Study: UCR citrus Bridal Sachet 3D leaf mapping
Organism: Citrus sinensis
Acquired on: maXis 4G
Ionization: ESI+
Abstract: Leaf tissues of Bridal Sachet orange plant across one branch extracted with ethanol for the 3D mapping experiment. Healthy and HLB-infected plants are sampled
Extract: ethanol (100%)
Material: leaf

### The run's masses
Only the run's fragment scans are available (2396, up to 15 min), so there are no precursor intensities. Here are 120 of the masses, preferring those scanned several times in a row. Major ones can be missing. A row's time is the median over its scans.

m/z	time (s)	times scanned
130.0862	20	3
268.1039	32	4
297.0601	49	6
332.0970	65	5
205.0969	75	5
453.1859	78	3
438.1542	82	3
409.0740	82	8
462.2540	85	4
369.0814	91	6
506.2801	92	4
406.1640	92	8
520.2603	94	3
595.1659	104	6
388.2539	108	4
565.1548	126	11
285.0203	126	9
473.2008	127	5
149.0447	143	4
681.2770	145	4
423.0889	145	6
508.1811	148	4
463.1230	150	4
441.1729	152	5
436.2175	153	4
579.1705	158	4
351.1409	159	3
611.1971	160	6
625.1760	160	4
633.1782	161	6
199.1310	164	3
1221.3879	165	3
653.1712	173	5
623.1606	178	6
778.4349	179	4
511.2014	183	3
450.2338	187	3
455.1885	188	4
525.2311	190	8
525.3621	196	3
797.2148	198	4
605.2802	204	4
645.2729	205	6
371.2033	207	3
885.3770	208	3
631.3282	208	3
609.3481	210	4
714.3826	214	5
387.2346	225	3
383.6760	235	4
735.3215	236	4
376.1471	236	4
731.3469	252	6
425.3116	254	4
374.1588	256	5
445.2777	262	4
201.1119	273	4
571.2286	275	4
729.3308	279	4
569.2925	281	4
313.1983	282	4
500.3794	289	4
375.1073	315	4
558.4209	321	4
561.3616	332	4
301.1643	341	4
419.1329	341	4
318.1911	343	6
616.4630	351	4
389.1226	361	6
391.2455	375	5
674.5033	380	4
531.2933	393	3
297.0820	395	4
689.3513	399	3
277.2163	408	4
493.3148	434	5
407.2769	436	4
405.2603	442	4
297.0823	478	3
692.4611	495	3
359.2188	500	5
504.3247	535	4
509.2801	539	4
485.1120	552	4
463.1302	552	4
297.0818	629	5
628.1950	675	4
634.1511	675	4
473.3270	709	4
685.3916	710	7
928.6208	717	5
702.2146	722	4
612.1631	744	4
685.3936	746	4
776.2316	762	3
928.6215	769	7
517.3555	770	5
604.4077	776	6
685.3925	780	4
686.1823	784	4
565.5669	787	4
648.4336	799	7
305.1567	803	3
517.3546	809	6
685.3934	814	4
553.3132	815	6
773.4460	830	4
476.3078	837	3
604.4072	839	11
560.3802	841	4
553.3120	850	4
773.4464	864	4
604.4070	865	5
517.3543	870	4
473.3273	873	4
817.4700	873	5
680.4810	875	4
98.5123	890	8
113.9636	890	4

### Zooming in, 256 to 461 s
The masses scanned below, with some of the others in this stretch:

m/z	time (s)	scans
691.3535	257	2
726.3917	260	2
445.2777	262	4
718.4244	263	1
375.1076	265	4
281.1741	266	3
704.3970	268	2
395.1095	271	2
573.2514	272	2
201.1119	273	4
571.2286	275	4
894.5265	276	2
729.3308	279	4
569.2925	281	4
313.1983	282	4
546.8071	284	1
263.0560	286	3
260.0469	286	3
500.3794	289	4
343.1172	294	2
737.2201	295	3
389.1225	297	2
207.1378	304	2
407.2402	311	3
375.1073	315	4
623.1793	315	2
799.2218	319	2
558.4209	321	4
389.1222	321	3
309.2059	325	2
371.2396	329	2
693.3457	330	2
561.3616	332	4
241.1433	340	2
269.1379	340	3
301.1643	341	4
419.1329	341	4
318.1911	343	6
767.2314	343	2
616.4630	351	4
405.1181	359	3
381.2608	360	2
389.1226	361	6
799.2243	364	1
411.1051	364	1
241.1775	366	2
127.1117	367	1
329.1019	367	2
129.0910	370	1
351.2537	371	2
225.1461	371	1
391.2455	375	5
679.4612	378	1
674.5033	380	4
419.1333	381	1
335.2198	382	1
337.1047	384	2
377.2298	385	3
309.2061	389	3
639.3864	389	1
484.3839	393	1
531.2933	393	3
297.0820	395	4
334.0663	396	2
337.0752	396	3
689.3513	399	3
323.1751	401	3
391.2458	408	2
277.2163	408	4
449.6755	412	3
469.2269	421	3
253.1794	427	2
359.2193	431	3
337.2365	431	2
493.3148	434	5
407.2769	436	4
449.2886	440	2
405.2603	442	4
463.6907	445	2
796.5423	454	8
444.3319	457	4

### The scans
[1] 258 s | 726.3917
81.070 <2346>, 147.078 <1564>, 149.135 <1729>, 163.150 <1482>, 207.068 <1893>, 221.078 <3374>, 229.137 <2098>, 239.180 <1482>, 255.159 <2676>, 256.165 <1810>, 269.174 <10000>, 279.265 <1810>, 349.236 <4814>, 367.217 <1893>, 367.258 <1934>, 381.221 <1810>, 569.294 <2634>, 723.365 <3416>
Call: Low-mass fragments fit 81.070 C6H9+.

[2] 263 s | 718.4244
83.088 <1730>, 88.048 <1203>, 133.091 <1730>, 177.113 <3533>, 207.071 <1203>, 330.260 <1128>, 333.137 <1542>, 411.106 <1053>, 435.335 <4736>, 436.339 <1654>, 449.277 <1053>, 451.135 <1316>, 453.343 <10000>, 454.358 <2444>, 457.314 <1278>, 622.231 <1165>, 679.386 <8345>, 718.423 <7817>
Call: Tentative formulas, best first: C36H65NO11P+ 0.09.

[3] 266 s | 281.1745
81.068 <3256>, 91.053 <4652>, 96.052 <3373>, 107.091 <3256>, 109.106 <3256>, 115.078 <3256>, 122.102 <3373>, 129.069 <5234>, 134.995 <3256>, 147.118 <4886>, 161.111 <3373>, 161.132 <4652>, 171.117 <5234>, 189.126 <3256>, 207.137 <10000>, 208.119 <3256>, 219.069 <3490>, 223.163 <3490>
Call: Tentative formulas, best first: C16H25O4+ 0.21.

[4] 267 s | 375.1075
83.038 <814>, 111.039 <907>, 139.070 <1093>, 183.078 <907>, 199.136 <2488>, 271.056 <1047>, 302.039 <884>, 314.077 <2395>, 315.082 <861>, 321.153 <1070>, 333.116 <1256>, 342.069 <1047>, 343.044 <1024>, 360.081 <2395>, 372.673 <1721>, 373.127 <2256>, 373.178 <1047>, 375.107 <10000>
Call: Tentative composition C19H19O8+.

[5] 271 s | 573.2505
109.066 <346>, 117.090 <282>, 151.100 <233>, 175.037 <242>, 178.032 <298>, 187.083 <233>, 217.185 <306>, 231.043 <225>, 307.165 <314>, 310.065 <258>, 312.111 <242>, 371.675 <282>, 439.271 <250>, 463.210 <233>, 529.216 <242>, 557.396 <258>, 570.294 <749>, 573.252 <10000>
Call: Low-mass fragments fit 109.066 C7H9O+.

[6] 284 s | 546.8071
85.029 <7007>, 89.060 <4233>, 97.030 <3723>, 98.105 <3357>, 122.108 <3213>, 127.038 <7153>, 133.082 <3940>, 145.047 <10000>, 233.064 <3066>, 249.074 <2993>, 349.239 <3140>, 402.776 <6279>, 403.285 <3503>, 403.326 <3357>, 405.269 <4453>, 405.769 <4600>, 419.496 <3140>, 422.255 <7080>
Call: Low-mass fragments fit 89.060 C4H9O2+, 85.029 C4H5O2+.

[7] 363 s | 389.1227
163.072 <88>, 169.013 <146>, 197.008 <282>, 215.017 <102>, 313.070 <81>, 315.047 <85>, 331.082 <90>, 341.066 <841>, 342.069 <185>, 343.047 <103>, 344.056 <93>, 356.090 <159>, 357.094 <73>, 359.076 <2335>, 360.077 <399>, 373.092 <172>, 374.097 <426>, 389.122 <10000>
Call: [M+H]+ of 5-Demethylnobiletin (C20H20O8); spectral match. c1(-c2ccc(OC)c(OC)c2)cc(=O)c2c(O)c(OC)c(OC)c(OC)c2o1.
Peak assignments: m/z 169.013 C7H5O5+; m/z 197.008 C8H5O6+; m/z 215.017 C8H7O7+; m/z 313.070 C17H13O6+; m/z 331.082 C17H15O7+; m/z 341.066 C18H13O7+; m/z 359.076 C18H15O8+; m/z 373.092 C19H17O8+; m/z 389.122 C20H21O8+ precursor

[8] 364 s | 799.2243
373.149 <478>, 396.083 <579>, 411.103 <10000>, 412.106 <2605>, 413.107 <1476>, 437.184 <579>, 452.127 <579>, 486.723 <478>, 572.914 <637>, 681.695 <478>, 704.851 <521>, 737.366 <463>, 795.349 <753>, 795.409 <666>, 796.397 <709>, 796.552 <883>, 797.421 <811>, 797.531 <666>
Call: Comes out with scan 7, and the two masses fit one molecule, C20H20O8, as [M+H]+ there and [2M+Na]+ here. That would make the ion C40H40NaO16+.
Peak assignments: m/z 373.149 C17H25O9+

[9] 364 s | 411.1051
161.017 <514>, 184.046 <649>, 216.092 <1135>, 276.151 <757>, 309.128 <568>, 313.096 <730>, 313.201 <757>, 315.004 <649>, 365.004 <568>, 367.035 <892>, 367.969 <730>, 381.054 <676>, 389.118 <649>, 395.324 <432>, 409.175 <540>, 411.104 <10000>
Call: Comes out with scan 7, and together they fit one molecule, C20H20O8, as [M+H]+ there and [M+Na]+ here. That would make the ion C20H20NaO8+.

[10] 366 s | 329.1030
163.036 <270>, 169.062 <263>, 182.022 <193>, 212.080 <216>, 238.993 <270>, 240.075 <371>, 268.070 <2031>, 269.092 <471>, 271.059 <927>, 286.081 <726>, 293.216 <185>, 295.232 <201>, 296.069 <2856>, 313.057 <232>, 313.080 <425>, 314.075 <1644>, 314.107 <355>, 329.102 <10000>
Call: C18H17O6+; most likely C18H16O6 as [M+H]+. No structure assigned. Estimated probability 0.84.
Peak assignments: m/z 271.059 C15H11O5+; m/z 329.102 C18H17O6+ precursor

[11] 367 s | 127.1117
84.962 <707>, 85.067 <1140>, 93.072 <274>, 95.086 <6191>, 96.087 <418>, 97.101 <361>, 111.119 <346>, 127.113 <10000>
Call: Ion formula C8H15O+; adduct and structure open. A better scan would help confirm this. Estimated probability 0.97.
Peak assignments: m/z 95.086 C7H11+; m/z 97.101 C7H13+; m/z 127.113 C8H15O+ precursor

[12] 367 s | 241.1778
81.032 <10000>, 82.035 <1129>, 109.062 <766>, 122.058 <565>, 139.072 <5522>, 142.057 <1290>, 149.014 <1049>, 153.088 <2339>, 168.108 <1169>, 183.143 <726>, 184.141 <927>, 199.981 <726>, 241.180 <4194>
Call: No confident match or formula.

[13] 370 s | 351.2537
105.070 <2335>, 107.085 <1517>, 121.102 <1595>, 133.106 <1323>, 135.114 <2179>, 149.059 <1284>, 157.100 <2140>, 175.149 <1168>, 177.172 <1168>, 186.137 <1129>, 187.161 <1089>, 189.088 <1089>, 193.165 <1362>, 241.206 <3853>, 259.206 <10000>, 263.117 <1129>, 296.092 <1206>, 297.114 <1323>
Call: Low-mass fragments fit 121.102 C9H13+, 105.070 C8H9+.

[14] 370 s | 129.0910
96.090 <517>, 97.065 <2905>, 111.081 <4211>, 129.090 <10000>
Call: C7H13O2+; most likely C7H12O2 as [M+H]+. No structure assigned. A better scan would help confirm this. Estimated probability 0.71.
Peak assignments: m/z 97.065 C6H9O+; m/z 111.081 C7H11O+; m/z 129.090 C7H13O2+ precursor
Candidates for C7H12O2 [M+H]+, with the chance of each: CC1CCC(=O)OC1C: 0.10; Methyl 2E-hexenoate, CCCC=CC(=O)OC: 0.06; 2-methoxycyclohex-2-en-1-ol, COC1=CCCCC1O: 0.03; 4-methoxycyclohex-3-en-1-ol, COC1=CCC(O)CC1: 0.03; 2-ethenyl-5-methoxyoxolane, C=CC1CCC(OC)O1: 0.03; other: 0.75

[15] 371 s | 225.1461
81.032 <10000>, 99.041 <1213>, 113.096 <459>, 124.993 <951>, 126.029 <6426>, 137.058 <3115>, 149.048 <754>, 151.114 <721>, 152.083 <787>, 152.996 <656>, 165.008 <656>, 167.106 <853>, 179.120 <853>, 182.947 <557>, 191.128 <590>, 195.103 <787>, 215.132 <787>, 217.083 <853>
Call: Tentative composition C11H22NaO3+. Another ion of the same compound would help confirm this. Estimated probability 0.87.
Peak assignments: m/z 81.032 C5H5O+; m/z 99.041 C3H8NaO2+; m/z 113.096 C7H13O+

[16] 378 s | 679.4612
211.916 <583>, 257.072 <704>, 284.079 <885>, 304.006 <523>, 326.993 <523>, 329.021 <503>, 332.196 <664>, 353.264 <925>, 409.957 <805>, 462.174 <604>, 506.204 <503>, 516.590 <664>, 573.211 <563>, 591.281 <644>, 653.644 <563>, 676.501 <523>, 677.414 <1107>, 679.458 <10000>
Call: Tentative composition C33H68NaO12+. Another ion of the same compound would help confirm this.

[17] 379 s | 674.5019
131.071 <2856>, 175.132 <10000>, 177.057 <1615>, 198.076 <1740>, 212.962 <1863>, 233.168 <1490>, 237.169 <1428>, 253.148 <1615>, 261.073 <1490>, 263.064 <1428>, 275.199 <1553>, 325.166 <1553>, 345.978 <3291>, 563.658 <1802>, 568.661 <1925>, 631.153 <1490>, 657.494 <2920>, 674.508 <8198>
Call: Ion formula C33H72NO12+; adduct and structure open. Another ion of the same compound would help confirm this.

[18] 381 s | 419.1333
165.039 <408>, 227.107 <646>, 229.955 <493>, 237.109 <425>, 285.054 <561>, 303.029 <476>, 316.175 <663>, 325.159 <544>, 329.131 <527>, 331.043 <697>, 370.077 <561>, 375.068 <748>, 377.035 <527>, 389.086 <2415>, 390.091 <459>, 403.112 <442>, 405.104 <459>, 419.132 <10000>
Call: Ion formula C21H23O9+; adduct and structure open. A better scan would help confirm this.

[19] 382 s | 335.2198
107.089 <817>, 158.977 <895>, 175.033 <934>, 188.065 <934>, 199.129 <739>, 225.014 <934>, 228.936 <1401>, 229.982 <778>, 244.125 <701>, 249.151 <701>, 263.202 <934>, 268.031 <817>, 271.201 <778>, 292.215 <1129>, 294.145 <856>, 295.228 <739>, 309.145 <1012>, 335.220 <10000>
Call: Tentative composition C18H32NaO4+. A better scan would help confirm this.

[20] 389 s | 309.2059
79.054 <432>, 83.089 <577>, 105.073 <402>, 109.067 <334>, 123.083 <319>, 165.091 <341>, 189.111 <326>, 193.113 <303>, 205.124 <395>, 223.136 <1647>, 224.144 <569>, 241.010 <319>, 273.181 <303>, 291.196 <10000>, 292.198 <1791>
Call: C18H29O4+; most likely C18H28O4 as [M+H]+. No structure assigned. Estimated probability 0.82.
Peak assignments: m/z 79.054 C6H7+; m/z 291.196 C18H27O3+

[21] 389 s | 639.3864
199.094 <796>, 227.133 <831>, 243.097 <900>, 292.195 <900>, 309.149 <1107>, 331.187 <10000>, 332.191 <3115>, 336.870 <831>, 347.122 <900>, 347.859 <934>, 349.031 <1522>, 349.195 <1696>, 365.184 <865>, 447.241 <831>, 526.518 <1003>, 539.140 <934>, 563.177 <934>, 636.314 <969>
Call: Comes out with scan 20, and the two masses fit one molecule, C18H28O4, as [M+H]+ there and [2M+Na]+ here. That would make the ion C36H56NaO8+.
Peak assignments: m/z 243.097 C13H16NaO3+; m/z 309.149 C20H21O3+

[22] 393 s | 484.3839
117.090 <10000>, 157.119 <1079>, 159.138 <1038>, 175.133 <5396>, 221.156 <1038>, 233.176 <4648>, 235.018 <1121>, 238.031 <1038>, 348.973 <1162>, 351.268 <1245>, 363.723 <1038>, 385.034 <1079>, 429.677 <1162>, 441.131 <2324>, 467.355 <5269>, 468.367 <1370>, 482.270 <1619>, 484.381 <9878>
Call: Tentative formulas, best first: C23H55N3O5P+ 0.16. Losses from the precursor: NH3 to 467.355. Low-mass fragments fit 159.138 C9H19O2+.

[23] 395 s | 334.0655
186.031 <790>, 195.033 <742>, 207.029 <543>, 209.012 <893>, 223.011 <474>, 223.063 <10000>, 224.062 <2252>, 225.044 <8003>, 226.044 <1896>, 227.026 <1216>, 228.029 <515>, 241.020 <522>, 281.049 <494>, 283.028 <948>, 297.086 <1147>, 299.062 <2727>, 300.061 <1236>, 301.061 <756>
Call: Likely siloxane background ion. Estimated probability 0.95.

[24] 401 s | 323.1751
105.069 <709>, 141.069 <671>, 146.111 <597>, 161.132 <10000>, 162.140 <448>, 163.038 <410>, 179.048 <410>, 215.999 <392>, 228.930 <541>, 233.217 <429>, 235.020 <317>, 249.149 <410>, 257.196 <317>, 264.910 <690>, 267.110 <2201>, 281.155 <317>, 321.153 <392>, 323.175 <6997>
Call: C20H23N2O2+; most likely C20H22N2O2 as [M+H]+. No structure assigned. Estimated probability 0.91.
Peak assignments: m/z 105.069 C8H9+; m/z 141.069 C11H9+; m/z 161.132 C12H17+; m/z 179.048 C13H7O+; m/z 267.110 C16H15N2O2+; m/z 323.175 C20H23N2O2+ precursor

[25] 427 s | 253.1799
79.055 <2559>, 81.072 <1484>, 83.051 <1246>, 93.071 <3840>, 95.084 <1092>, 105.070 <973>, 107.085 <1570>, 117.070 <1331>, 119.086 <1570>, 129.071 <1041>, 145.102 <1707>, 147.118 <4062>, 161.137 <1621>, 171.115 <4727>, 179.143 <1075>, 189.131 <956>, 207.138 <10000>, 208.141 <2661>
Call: Ion formula C15H25O3+; adduct and structure open. Estimated probability 1.00.
Peak assignments: m/z 79.055 C6H7+; m/z 93.071 C7H9+; m/z 95.084 C7H11+; m/z 105.070 C8H9+; m/z 107.085 C8H11+; m/z 117.070 C9H9+; m/z 119.086 C9H11+; m/z 129.071 C10H9+; m/z 147.118 C11H15+; m/z 171.115 C13H15+; m/z 179.143 C12H19O+; m/z 207.138 C13H19O2+

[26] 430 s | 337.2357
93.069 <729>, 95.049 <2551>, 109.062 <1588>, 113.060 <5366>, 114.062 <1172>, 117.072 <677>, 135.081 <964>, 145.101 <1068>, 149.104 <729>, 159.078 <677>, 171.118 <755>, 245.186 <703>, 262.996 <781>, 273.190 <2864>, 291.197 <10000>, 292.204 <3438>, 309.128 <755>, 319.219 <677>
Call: Ion formula C20H33O4+; adduct and structure open. Estimated probability 0.95.
Peak assignments: m/z 93.069 C7H9+; m/z 95.049 C6H7O+; m/z 113.060 C6H9O2+; m/z 135.081 C9H11O+; m/z 145.101 C11H13+; m/z 171.118 C13H15+; m/z 291.197 C18H27O3+

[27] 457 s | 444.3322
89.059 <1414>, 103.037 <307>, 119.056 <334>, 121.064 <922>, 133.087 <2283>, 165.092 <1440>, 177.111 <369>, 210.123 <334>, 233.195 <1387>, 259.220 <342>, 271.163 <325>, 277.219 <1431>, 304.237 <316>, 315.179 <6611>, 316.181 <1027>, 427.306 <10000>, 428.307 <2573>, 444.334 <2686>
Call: Ion formula C24H46NO6+; adduct and structure open. Estimated probability 1.00.
Peak assignments: m/z 121.064 C8H9O+; m/z 315.179 C16H27O6+; m/z 427.306 C24H43O6+; m/z 444.334 C24H46NO6+ precursor

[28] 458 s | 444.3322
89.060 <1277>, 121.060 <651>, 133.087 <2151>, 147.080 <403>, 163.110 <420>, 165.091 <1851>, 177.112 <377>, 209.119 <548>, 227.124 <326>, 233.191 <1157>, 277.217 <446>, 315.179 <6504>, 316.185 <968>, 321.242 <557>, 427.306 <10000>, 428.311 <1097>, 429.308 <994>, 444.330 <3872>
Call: Ion formula C24H46NO6+; adduct and structure open. Estimated probability 0.97.
Peak assignments: m/z 147.080 C10H11O+; m/z 163.110 C11H15O+; m/z 165.091 C10H13O2+; m/z 233.191 C16H25O+; m/z 315.179 C16H27O6+; m/z 427.306 C24H43O6+; m/z 444.330 C24H46NO6+ precursor

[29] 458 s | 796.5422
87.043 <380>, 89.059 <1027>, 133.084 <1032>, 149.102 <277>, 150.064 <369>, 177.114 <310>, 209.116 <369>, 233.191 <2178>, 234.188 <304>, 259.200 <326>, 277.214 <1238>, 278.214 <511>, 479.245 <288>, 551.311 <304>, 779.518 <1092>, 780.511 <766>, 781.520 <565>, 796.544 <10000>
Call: Ion formula C40H78NO14+; adduct and structure open. Estimated probability 0.96.
Peak assignments: m/z 87.043 C4H7O2+; m/z 89.059 C4H9O2+; m/z 133.084 C6H13O3+; m/z 209.116 C12H17O3+; m/z 233.191 C16H25O+; m/z 277.214 C18H29O2+; m/z 479.245 C22H39O11+; m/z 779.518 C40H75O14+; m/z 780.511 C39H74NO14+; m/z 796.544 C40H78NO14+ precursor

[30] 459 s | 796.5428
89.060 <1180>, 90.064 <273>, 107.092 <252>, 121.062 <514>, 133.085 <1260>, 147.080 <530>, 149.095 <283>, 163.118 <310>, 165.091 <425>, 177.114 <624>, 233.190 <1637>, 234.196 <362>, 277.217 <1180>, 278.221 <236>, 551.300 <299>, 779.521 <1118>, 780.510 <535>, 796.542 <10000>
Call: Ion formula C40H78NO14+; adduct and structure open. Estimated probability 0.96.
Peak assignments: m/z 89.060 C4H9O2+; m/z 133.085 C6H13O3+; m/z 147.080 C10H11O+; m/z 149.095 C10H13O+; m/z 165.091 C10H13O2+; m/z 233.190 C16H25O+; m/z 277.217 C18H29O2+; m/z 551.300 C26H47O12+; m/z 780.510 C39H74NO14+; m/z 796.542 C40H78NO14+ precursor

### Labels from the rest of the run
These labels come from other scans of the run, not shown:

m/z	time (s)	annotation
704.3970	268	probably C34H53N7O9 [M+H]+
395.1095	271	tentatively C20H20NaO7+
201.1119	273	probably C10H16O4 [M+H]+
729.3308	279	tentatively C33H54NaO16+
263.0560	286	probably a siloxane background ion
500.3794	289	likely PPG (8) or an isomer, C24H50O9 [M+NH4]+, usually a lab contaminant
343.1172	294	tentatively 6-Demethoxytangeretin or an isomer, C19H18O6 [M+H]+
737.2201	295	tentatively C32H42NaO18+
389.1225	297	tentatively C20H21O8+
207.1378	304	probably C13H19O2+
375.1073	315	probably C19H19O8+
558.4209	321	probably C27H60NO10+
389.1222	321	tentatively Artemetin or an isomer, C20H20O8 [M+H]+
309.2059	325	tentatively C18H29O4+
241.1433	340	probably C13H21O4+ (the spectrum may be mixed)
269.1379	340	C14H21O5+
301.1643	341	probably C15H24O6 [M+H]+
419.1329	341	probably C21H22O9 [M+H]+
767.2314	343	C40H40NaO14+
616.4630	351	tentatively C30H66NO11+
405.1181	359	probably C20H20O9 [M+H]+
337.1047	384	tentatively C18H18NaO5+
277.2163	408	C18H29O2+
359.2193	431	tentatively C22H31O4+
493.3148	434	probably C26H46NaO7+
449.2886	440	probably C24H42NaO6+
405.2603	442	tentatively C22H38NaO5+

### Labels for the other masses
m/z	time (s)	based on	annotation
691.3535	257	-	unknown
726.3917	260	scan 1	unknown
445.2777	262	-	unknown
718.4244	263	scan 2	unknown
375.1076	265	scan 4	tentatively C19H19O8+
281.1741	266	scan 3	unknown
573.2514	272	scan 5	unknown
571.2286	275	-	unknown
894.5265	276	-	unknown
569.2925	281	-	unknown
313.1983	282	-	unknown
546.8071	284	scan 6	unknown
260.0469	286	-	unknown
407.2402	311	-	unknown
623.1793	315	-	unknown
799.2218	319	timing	probably [2M+Na]+ of the molecule that gives 389.1222 (tentatively Artemetin or an isomer)
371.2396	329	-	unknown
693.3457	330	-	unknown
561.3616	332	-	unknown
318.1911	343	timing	probably [M+NH4]+ of the molecule that gives 301.1643 (C15H24O6)
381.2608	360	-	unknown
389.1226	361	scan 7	putatively 5-Demethylnobiletin, C20H20O8 [M+H]+
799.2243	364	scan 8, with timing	probably [2M+Na]+ of the molecule that gives 389.1226 (putatively 5-Demethylnobiletin)
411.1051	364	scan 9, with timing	probably [M+Na]+ of the molecule that gives 389.1226 (putatively 5-Demethylnobiletin)
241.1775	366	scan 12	unknown
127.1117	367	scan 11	probably C8H15O+
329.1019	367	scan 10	probably C18H16O6 [M+H]+
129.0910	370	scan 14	probably C7H12O2 [M+H]+
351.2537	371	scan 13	unknown
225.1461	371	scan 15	tentatively C11H22NaO3+
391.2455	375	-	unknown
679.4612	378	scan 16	tentatively C33H68NaO12+
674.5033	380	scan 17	probably C33H72NO12+
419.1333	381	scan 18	probably C21H23O9+
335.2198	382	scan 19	tentatively C18H32NaO4+
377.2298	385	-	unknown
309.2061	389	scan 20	probably C18H28O4 [M+H]+
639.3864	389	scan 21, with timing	probably [2M+Na]+ of the molecule that gives 309.2061 (C18H28O4)
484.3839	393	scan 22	unknown
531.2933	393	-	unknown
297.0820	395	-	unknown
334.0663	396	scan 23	probably a siloxane background ion
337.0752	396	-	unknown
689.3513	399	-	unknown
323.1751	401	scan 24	probably C20H22N2O2 [M+H]+
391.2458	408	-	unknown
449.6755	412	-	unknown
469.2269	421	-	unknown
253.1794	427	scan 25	C15H25O3+
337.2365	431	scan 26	C20H33O4+
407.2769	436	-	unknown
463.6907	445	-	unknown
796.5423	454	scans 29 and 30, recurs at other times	C40H78NO14+ (perhaps background, or a peak's tail)
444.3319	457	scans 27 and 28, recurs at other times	C24H46NO6+ (perhaps background, or a peak's tail)

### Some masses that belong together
- At 321 s, 2 masses probably come from one molecule, tentatively Artemetin or an isomer (C20H20O8): 389.1222 [M+H]+ and 799.2218 [2M+Na]+.
- At 341 s, 2 masses probably come from one molecule, C15H24O6: 301.1643 [M+H]+ and 318.1911 [M+NH4]+.
- At 361 s, 3 masses probably come from one molecule, putatively 5-Demethylnobiletin (C20H20O8): 389.1226 [M+H]+, 411.1051 [M+Na]+ and 799.2243 [2M+Na]+.
- At 389 s, 2 masses probably come from one molecule, C18H28O4: 309.2061 [M+H]+ and 639.3864 [2M+Na]+.